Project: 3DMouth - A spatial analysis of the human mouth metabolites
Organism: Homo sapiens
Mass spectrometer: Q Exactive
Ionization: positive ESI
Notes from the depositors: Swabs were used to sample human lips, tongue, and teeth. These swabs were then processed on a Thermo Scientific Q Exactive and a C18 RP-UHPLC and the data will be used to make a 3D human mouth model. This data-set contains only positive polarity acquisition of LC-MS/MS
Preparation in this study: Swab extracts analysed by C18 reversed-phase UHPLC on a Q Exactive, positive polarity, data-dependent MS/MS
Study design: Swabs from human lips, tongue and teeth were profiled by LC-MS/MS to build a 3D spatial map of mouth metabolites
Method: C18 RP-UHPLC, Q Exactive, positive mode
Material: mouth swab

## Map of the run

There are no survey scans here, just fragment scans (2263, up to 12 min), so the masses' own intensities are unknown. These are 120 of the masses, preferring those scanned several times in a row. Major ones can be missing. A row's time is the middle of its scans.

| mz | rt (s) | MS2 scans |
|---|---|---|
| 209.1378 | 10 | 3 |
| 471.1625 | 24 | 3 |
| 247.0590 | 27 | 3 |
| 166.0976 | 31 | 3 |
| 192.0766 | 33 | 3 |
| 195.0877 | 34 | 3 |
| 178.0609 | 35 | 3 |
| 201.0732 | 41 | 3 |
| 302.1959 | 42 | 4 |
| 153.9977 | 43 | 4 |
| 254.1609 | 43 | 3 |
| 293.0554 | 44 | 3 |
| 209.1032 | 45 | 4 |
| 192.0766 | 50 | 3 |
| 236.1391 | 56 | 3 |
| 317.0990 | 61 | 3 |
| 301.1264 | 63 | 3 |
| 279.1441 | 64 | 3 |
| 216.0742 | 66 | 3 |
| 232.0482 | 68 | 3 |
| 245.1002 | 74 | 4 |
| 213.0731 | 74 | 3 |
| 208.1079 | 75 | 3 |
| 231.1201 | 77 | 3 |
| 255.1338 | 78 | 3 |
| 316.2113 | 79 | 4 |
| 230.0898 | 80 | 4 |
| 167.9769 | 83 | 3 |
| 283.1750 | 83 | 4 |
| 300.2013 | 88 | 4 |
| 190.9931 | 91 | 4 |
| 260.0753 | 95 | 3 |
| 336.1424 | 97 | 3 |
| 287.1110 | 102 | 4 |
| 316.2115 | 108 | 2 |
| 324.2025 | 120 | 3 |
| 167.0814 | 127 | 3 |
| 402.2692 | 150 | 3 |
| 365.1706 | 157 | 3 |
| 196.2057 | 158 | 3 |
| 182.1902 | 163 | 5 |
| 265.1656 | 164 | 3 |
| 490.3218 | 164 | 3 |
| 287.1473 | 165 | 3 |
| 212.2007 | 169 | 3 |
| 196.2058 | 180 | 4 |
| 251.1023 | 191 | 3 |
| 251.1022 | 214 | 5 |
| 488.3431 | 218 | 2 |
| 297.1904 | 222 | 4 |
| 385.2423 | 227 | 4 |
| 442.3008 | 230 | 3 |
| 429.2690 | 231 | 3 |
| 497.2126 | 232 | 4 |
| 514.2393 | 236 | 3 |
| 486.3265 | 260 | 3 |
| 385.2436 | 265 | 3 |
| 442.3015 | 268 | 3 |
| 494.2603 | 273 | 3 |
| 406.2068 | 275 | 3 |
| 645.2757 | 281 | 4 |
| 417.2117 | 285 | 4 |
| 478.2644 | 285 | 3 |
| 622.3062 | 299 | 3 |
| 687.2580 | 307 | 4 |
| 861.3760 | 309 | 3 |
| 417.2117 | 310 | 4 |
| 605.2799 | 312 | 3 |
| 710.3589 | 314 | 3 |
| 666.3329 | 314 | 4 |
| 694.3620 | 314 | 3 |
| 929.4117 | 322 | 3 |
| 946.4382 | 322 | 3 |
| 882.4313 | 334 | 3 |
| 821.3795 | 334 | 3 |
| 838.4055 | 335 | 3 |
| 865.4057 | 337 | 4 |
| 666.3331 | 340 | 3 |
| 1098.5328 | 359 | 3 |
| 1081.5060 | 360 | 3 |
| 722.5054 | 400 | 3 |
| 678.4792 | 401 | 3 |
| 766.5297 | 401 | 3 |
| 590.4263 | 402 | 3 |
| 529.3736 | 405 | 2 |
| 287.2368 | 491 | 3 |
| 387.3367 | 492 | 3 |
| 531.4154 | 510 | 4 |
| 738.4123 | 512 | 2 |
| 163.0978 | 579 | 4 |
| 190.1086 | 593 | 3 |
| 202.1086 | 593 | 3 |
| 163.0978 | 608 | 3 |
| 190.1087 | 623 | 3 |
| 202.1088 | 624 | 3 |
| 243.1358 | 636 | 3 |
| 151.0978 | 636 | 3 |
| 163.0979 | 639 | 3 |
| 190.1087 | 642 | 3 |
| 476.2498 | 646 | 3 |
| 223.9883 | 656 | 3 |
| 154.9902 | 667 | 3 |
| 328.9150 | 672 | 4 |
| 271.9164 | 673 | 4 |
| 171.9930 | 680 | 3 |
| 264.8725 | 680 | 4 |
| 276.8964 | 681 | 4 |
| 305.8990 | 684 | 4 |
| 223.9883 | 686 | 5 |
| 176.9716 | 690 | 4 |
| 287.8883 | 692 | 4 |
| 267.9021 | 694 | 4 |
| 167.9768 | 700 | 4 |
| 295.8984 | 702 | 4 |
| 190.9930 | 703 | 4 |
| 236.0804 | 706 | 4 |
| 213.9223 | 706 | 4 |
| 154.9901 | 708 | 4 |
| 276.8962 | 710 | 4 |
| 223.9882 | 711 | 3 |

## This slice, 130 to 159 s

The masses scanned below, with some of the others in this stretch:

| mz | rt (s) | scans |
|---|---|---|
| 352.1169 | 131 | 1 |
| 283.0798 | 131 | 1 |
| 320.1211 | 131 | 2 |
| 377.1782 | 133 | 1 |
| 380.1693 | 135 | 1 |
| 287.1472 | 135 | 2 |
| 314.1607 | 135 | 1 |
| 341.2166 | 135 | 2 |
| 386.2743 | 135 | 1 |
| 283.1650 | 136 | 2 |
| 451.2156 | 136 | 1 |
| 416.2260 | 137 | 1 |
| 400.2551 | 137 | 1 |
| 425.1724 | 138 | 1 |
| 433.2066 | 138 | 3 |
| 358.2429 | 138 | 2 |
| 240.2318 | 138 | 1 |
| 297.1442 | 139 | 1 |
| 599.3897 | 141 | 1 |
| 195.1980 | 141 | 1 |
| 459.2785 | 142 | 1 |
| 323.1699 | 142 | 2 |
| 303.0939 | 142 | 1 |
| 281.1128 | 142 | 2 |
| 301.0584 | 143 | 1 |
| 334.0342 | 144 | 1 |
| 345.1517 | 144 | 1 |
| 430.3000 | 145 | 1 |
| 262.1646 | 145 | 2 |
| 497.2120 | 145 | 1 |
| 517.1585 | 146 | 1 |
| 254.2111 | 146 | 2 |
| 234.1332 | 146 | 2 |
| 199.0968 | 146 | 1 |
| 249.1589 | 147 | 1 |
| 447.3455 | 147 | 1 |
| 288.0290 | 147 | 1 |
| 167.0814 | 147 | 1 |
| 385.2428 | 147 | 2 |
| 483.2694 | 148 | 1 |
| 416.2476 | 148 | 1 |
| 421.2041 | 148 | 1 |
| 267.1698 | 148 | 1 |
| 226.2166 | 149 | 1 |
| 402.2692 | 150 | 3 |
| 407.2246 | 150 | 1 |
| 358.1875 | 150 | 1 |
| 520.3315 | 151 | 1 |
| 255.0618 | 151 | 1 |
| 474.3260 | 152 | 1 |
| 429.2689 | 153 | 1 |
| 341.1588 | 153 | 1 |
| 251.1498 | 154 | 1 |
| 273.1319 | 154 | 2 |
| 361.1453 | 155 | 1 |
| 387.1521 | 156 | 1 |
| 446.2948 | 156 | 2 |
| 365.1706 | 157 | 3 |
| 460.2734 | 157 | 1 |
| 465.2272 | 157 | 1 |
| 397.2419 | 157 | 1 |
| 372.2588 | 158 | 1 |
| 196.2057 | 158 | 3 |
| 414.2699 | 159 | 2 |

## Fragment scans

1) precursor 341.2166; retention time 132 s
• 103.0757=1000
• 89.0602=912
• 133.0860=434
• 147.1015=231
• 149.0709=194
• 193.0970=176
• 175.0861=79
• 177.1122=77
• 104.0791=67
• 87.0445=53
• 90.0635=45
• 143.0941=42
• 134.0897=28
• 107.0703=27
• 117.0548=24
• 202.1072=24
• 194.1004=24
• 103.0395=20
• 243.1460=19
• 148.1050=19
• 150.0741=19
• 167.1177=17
[M+H]+ of C15H32O8; a weak lead is COCCOCCOCCOCCOCCOCCOCCO or something close to it. Class: Organooxygen compounds.
Possible structures for C15H32O8 [M+H]+ (probability): COCCOCCOCCOCCOCCOCCOCCO (40%) | not listed (60%)
Peak formulas, by exact mass: m/z 87.0445 C4H7O2+ | m/z 89.0602 C4H9O2+ | m/z 103.0757 C5H11O2+ | m/z 147.1015 C7H15O3+ | m/z 177.1122 C8H17O4+

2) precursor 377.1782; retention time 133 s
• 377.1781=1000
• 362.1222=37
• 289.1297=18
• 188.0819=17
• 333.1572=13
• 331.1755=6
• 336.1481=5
Ion formula C15H30NaO9+; adduct and structure open. Another ion of the same compound would help confirm this.

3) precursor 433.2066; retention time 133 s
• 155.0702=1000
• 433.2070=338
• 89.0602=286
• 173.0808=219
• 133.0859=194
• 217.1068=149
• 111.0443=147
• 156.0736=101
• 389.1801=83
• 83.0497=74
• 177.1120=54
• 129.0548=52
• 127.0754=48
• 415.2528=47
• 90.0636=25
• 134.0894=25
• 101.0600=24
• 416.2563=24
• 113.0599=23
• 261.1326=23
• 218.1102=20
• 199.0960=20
[M+H]+ of C20H32O10; a weak lead is 1,4,7,14,17,20-hexaoxacyclohexacosane-8,13,21,26-tetrone, O=C1CCCCC(=O)OCCOCCOC(=O)CCCCC(=O)OCCOCCO1 or something close to it.
Possible structures for C20H32O10 [M+H]+ (probability): 1,4,7,14,17,20-hexaoxacyclohexacosane-8,13,21,26-tetrone, O=C1CCCCC(=O)OCCOCCOC(=O)CCCCC(=O)OCCOCCO1 (33%) | not listed (67%)
Peak formulas, by exact mass: m/z 83.0497 C5H7O+ | m/z 89.0602 C4H9O2+ | m/z 111.0443 C6H7O2+ | m/z 127.0754 C7H11O2+ | m/z 129.0548 C6H9O3+ | m/z 173.0808 C8H13O4+ | m/z 177.1120 C8H17O4+ | m/z 217.1068 C10H17O5+ | m/z 389.1801 C18H29O9+ | m/z 433.2070 C20H33O10+ precursor

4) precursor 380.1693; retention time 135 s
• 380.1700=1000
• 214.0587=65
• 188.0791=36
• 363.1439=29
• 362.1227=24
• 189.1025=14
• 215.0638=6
C18H23N5NaO3+; most likely C18H23N5O3 as [M+Na]+. No structure assigned. Another ion of the same compound would help confirm this.
Peak formulas, by exact mass: m/z 189.1025 C11H13N2O+ | m/z 214.0587 C9H9N3NaO2+ | m/z 363.1439 C18H20N4NaO3+ | m/z 380.1700 C18H23N5NaO3+ precursor

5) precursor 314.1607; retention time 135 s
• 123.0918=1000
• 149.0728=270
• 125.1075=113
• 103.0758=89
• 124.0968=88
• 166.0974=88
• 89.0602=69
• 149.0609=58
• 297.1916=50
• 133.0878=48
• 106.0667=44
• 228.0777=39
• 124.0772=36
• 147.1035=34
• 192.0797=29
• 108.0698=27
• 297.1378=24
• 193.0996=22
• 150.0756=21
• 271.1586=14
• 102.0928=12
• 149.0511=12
Best ion formula, uncertain: C16H20N5O2+.
Peak formulas, by exact mass: m/z 103.0758 C5H11O2+ | m/z 106.0667 C7H8N+ | m/z 123.0918 C7H11N2+ | m/z 125.1075 C7H13N2+ | m/z 149.0609 C9H9O2+ | m/z 166.0974 C8H12N3O+

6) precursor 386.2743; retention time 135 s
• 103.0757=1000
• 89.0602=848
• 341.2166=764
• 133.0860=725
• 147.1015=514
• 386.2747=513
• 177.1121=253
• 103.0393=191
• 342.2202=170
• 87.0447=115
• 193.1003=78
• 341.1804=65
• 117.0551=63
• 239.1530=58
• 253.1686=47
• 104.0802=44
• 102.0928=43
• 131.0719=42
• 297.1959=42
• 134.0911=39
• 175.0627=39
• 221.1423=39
Best ion formula, uncertain: C17H40NO8+.
Peak formulas, by exact mass: m/z 87.0447 C4H7O2+ | m/z 89.0602 C4H9O2+ | m/z 103.0393 C4H7O3+ | m/z 103.0757 C5H11O2+ | m/z 117.0551 C5H9O3+ | m/z 131.0719 C6H11O3+ | m/z 147.1015 C7H15O3+ | m/z 177.1121 C8H17O4+ | m/z 341.2166 C15H33O8+ | m/z 386.2747 C17H40NO8+ precursor

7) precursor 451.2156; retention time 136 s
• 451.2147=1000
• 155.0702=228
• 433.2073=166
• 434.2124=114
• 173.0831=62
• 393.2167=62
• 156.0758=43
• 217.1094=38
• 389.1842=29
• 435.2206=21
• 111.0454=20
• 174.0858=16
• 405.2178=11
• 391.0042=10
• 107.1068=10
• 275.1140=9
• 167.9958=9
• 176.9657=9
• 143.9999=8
Best ion formula, uncertain: C20H35O11+. Another ion of the same compound would help confirm this.
Peak formulas, by exact mass: m/z 111.0454 C6H7O2+ | m/z 217.1094 C10H17O5+ | m/z 275.1140 C12H19O7+ | m/z 389.1842 C18H29O9+ | m/z 433.2073 C20H33O10+ | m/z 451.2147 C20H35O11+ precursor

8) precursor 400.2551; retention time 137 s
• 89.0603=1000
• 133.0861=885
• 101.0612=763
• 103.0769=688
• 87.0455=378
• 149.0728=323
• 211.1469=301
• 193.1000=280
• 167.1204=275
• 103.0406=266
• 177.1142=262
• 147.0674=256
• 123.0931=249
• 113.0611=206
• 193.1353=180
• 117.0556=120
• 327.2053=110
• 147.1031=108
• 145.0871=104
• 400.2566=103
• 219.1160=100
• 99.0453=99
Best ion formula, uncertain: C17H38NO9+. This scan alone may not settle the call.
Peak formulas, by exact mass: m/z 87.0455 C4H7O2+ | m/z 89.0603 C4H9O2+ | m/z 99.0453 C5H7O2+ | m/z 101.0612 C5H9O2+ | m/z 103.0406 C4H7O3+ | m/z 103.0769 C5H11O2+ | m/z 113.0611 C6H9O2+ | m/z 117.0556 C5H9O3+ | m/z 145.0871 C7H13O3+ | m/z 147.1031 C7H15O3+ | m/z 193.1000 C15H13+ | m/z 211.1469 C16H19+ | m/z 400.2566 C17H38NO9+ precursor

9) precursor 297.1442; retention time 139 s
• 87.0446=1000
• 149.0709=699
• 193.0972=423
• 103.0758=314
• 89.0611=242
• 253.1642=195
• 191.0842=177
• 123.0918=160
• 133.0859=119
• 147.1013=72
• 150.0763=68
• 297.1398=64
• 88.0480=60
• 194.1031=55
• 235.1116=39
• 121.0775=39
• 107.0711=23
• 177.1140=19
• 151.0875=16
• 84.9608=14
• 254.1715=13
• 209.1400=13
Ranked ion formulas (unconfirmed): C14H21N2O5+ 0.39. By mass alone: 123.0918 C7H11N2+, 89.0611 C4H9O2+, 87.0446 C4H7O2+. Often a marker: 89.0611 (polyethylene glycol unit); isomers are possible.

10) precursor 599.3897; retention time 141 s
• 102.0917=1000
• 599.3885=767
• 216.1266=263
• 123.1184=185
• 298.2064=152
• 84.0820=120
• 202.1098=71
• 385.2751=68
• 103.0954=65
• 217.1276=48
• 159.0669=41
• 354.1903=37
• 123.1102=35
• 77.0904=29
By mass alone: 123.1184 C9H15+, 84.0820 C5H10N+.

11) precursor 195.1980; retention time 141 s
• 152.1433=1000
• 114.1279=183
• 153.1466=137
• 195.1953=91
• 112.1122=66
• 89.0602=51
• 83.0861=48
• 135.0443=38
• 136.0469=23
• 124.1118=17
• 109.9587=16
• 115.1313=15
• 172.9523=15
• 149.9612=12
Not annotated.

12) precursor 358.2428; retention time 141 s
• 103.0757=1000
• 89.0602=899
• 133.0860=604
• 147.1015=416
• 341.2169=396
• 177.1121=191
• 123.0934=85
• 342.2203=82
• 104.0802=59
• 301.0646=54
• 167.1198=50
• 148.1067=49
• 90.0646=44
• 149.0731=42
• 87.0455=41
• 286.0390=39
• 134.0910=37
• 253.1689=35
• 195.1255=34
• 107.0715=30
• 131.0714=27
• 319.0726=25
Likely COCCOCCOCCOCCOCCOCCOCCO (C15H32O8, [M+NH4]+). Class: Organooxygen compounds.
Possible structures for C15H32O8 [M+NH4]+ (probability): COCCOCCOCCOCCOCCOCCOCCO (76%) | not listed (24%)
Peak formulas, by exact mass: m/z 87.0455 C4H7O2+ | m/z 89.0602 C4H9O2+ | m/z 103.0757 C5H11O2+ (piece *CCOCCOC) | m/z 147.1015 C7H15O3+ (piece *CCOCCOCCOC) | m/z 177.1121 C8H17O4+ | m/z 341.2169 C15H33O8+

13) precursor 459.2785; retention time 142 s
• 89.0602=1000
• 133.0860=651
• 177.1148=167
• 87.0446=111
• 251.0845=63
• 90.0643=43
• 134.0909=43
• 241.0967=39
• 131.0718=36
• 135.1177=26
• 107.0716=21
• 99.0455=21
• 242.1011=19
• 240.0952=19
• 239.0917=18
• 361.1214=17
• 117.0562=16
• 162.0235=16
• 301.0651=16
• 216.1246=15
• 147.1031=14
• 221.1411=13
Likely decaethylene glycol, OCCOCCOCCOCCOCCOCCOCCOCCOCCOCCO (C20H42O11, [M+H]+). Class: Organooxygen compounds.
Possible structures for C20H42O11 [M+H]+ (probability): decaethylene glycol, OCCOCCOCCOCCOCCOCCOCCOCCOCCOCCO (90%) | not listed (10%)
Peak formulas, by exact mass: m/z 87.0446 C4H7O2+ | m/z 89.0602 C4H9O2+ (piece *CCOCCO)

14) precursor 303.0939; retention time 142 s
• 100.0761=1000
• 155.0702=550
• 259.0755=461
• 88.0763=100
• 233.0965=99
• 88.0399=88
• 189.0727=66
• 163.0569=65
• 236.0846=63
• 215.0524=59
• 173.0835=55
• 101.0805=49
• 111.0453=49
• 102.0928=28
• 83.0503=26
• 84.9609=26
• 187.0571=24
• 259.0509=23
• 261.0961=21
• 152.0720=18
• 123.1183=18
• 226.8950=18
By mass alone: 88.0763 C4H10NO+, 88.0399 C3H6NO2+.

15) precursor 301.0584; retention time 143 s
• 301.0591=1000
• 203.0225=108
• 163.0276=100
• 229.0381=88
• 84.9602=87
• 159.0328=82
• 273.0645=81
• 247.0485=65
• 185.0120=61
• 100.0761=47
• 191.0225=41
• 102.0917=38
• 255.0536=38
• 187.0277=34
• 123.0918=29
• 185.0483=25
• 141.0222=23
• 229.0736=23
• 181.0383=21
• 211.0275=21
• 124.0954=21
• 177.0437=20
Likely metal adduct ion.

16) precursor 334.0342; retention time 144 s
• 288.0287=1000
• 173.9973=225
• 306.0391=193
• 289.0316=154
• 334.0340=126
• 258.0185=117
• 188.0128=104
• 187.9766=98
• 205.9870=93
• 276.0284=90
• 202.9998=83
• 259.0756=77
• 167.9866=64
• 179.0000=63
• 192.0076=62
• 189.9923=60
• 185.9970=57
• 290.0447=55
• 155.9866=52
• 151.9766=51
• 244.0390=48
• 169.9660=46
Likely iron adduct ion: FeC11H18O8+.

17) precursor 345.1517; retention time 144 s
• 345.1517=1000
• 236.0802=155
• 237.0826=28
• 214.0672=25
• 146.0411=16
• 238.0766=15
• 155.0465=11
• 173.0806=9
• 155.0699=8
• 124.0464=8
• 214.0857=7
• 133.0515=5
Best ion formula, uncertain: C14H26NaO8+. This scan alone may not settle the call.

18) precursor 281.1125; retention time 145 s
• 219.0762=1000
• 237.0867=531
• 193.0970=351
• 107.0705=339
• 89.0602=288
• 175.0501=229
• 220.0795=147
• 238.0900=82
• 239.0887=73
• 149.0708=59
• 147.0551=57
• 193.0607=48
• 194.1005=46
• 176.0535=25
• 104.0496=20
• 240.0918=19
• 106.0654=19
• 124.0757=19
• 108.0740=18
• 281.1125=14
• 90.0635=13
Ranked ion formulas (unconfirmed): C13H17N2O5+ 0.43. By mass alone: 107.0705 C4H11O3+, 89.0602 C4H9O2+. Often a marker: 89.0602 (polyethylene glycol unit); isomers are possible.

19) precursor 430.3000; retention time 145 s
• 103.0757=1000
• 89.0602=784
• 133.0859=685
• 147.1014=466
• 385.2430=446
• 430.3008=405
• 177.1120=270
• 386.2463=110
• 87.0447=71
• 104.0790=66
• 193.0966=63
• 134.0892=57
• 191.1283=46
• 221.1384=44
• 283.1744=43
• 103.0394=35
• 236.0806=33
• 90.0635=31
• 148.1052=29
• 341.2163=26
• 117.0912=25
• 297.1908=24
Losses from the precursor: C2H7N to 385.2430. By mass alone: 89.0602 C4H9O2+, 87.0447 C4H7O2+. Often a marker: 89.0602 (polyethylene glycol unit); isomers are possible.

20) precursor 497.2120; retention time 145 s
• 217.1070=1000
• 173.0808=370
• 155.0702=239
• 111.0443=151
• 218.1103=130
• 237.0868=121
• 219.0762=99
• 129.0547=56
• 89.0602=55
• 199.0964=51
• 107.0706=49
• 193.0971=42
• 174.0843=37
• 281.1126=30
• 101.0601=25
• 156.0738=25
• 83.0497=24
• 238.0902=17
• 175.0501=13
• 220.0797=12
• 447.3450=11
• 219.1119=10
Likely magnesium adduct ion: MgC17H37N4O9S+. This scan alone may not settle the call.

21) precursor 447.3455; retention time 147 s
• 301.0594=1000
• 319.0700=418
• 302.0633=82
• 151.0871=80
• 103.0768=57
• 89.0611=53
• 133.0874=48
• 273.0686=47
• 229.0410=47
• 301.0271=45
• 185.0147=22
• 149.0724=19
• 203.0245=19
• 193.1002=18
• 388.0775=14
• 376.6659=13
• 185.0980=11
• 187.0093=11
By mass alone: 103.0768 C5H11O2+, 89.0611 C4H9O2+.

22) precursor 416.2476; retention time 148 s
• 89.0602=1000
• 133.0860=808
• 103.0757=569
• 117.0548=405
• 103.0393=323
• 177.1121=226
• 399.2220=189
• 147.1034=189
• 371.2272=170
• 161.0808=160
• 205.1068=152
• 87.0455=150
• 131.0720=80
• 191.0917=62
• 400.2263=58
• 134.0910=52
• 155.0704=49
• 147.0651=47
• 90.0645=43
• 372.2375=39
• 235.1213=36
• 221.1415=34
[M+NH4]+ of C17H34O10; a weak lead is COC(=O)COCCOCCOCCOCCOCCOCCOCCO or something close to it.
Peak formulas, by exact mass: m/z 87.0455 C4H7O2+ | m/z 89.0602 C4H9O2+ | m/z 103.0393 C4H7O3+ | m/z 103.0757 C5H11O2+ | m/z 117.0548 C5H9O3+ | m/z 131.0720 C6H11O3+ | m/z 147.0651 C6H11O4+ | m/z 161.0808 C7H13O4+ | m/z 177.1121 C8H17O4+ | m/z 191.0917 C8H15O5+ | m/z 205.1068 C9H17O5+ | m/z 371.2272 C16H35O9+ | m/z 399.2220 C17H35O10+

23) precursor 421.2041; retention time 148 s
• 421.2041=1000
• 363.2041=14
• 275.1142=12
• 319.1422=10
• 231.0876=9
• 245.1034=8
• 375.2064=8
Elutes with scan 22, and the two masses fit one molecule, C17H34O10, as [M+NH4]+ there and [M+Na]+ here. That would make the ion C17H34NaO10+.
Peak formulas, by exact mass: m/z 231.0876 C10H15O6+ | m/z 319.1422 C14H23O8+ | m/z 363.2041 C17H31O8+ | m/z 421.2041 C17H34NaO10+ precursor

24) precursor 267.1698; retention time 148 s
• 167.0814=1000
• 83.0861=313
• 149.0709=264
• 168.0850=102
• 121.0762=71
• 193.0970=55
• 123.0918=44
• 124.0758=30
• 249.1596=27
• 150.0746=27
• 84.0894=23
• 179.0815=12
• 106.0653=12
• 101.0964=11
Best ion formula, uncertain: C14H23N2O3+.
Peak formulas, by exact mass: m/z 83.0861 C6H11+ | m/z 121.0762 C7H9N2+ | m/z 123.0918 C7H11N2+ | m/z 149.0709 C8H9N2O+ | m/z 167.0814 C8H11N2O2+ | m/z 193.0970 C10H13N2O2+

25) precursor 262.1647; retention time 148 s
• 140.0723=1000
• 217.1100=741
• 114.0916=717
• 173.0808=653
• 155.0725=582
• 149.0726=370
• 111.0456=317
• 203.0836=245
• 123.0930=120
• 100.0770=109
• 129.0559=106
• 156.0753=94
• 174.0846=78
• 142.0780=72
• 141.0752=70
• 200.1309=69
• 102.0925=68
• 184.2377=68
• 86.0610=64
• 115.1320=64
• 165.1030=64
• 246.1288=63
By mass alone: 123.0930 C7H11N2+, 102.0925 C5H12NO+, 100.0770 C5H10NO+, 86.0610 C4H8NO+.

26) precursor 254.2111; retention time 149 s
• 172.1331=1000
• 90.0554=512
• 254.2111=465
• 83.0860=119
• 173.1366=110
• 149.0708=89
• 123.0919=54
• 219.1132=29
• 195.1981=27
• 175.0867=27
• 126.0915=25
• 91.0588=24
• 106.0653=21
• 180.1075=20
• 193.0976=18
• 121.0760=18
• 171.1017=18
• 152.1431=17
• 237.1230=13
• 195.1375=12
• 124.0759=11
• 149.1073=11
Ion formula C15H28NO2+; adduct and structure open. This scan alone may not settle the call.
Peak formulas, by exact mass: m/z 83.0860 C6H11+ | m/z 90.0554 C3H8NO2+ | m/z 172.1331 C9H18NO2+ | m/z 254.2111 C15H28NO2+ precursor

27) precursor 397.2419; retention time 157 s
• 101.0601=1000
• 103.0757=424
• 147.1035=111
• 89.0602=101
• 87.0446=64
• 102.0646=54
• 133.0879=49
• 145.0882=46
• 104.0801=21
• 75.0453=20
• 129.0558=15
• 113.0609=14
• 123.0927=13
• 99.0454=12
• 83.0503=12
C18H37O9+; most likely C18H36O9 as [M+H]+. No structure assigned.
Possible structures for C18H36O9 [M+H]+ (probability): COCCOCCOCCOCCOCCOCCOCCOCCC=O (12%) | CCOC(=O)CCOCCOCCOCCOCCOCCOCCOC (4%) | CCC(=O)OCCOCCOCCOCCOCCOCCOCCOC (3%) | not listed (81%)
Peak formulas, by exact mass: m/z 87.0446 C4H7O2+ | m/z 89.0602 C4H9O2+ | m/z 101.0601 C5H9O2+ | m/z 103.0757 C5H11O2+

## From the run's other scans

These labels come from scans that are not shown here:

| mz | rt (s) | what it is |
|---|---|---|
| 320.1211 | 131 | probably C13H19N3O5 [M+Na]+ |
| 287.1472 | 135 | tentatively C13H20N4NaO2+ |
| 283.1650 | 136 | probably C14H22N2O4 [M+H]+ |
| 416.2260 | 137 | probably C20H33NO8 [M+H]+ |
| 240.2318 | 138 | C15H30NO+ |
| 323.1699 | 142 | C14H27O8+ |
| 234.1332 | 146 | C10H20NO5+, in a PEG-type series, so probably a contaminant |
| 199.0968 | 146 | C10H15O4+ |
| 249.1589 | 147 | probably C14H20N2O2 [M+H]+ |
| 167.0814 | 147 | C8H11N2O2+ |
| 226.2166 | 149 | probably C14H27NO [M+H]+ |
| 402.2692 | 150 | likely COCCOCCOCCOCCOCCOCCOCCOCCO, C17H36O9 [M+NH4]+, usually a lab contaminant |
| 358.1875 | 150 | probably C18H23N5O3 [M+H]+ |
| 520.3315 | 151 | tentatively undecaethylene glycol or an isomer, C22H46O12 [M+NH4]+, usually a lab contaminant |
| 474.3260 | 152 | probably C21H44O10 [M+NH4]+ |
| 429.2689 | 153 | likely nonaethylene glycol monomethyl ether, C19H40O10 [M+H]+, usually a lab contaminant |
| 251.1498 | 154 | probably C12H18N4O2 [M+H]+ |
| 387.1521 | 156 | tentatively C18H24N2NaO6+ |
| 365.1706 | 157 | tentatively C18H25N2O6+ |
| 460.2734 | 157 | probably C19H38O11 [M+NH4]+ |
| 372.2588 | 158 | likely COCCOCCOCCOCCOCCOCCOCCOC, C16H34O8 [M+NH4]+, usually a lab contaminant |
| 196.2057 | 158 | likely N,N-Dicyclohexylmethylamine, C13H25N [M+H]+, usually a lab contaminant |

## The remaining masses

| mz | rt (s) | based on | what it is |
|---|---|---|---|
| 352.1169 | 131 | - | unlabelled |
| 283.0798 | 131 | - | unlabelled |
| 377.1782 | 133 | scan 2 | probably C15H30NaO9+ |
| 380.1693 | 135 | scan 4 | probably C18H23N5O3 [M+Na]+ |
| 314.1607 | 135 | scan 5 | tentatively C16H20N5O2+ |
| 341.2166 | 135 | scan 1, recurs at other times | tentatively COCCOCCOCCOCCOCCOCCOCCO or an isomer, C15H32O8 [M+H]+, usually a lab contaminant (perhaps background, or a peak's tail) |
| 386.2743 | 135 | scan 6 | tentatively C17H40NO8+ |
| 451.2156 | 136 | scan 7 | tentatively C20H35O11+ |
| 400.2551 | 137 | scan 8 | tentatively C17H38NO9+ |
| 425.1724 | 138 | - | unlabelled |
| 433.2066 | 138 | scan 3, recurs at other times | tentatively 1,4,7,14,17,20-hexaoxacyclohexacosane-8,13,21,26-tetrone or an isomer, C20H32O10 [M+H]+, usually a lab contaminant (perhaps background, or a peak's tail) |
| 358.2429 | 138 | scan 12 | likely COCCOCCOCCOCCOCCOCCOCCO, C15H32O8 [M+NH4]+, usually a lab contaminant |
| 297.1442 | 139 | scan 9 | unlabelled |
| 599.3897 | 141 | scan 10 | unlabelled |
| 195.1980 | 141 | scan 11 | unlabelled |
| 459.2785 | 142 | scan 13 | likely decaethylene glycol, C20H42O11 [M+H]+, usually a lab contaminant |
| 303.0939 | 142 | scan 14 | unlabelled |
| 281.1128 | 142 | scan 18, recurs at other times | unlabelled (perhaps background, or a peak's tail) |
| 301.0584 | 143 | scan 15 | probably a metal adduct ion |
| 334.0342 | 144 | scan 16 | probably an iron adduct ion |
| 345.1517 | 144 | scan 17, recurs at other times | tentatively C14H26NaO8+ (perhaps background, or a peak's tail) |
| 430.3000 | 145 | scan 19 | unlabelled |
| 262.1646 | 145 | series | likely a PEG-type polymer or detergent, in a series with steps of C2H4O |
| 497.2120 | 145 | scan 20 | probably a magnesium adduct ion |
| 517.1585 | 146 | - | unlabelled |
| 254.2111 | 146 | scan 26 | probably C15H28NO2+ |
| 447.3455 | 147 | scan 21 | unlabelled |
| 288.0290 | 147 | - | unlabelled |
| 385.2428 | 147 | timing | probably [M+H]+ of the molecule that gives 402.2692 (likely COCCOCCOCCOCCOCCOCCOCCOCCO), usually a lab contaminant |
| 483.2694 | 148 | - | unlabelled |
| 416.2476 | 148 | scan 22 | tentatively COC(=O)COCCOCCOCCOCCOCCOCCOCCO or an isomer, C17H34O10 [M+NH4]+, usually a lab contaminant |
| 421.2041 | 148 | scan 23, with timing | probably [M+Na]+ of the molecule that gives 416.2476 (tentatively COC(=O)COCCOCCOCCOCCOCCOCCOCCO or an isomer), usually a lab contaminant |
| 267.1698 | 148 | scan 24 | tentatively C14H23N2O3+ |
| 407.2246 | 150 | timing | probably [M+Na]+ of the molecule that gives 402.2692 (likely COCCOCCOCCOCCOCCOCCOCCOCCO), usually a lab contaminant |
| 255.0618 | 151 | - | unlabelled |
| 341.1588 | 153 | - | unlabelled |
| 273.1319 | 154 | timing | probably [M+Na]+ of the molecule that gives 251.1498 (C12H18N4O2) |
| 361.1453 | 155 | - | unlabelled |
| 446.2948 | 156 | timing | probably [M+NH4]+ of the molecule that gives 429.2689 (likely nonaethylene glycol monomethyl ether), usually a lab contaminant |
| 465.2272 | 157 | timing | probably [M+Na]+ of the molecule that gives 460.2734 (C19H38O11) |
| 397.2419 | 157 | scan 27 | probably C18H36O9 [M+H]+ |
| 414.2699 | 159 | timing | probably [M+NH4]+ of the molecule that gives 397.2419 (C18H36O9) |

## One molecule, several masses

- At 148 s, 2 masses probably come from one molecule, tentatively COC(=O)COCCOCCOCCOCCOCCOCCOCCO or an isomer (C17H34O10), usually a lab contaminant: 416.2476 [M+NH4]+ and 421.2041 [M+Na]+.
- At 150 s, 3 masses probably come from one molecule, likely COCCOCCOCCOCCOCCOCCOCCOCCO (C17H36O9), usually a lab contaminant: 402.2692 [M+NH4]+, 385.2428 [M+H]+ and 407.2246 [M+Na]+.
- At 153 s, 2 masses probably come from one molecule, likely nonaethylene glycol monomethyl ether (C19H40O10), usually a lab contaminant: 429.2689 [M+H]+ and 446.2948 [M+NH4]+.
- At 154 s, 2 masses probably come from one molecule, C12H18N4O2: 251.1498 [M+H]+ and 273.1319 [M+Na]+.
- At 157 s, 2 masses probably come from one molecule, C19H38O11: 460.2734 [M+NH4]+ and 465.2272 [M+Na]+.
- At 157 s, 2 masses probably come from one molecule, C18H36O9: 397.2419 [M+H]+ and 414.2699 [M+NH4]+.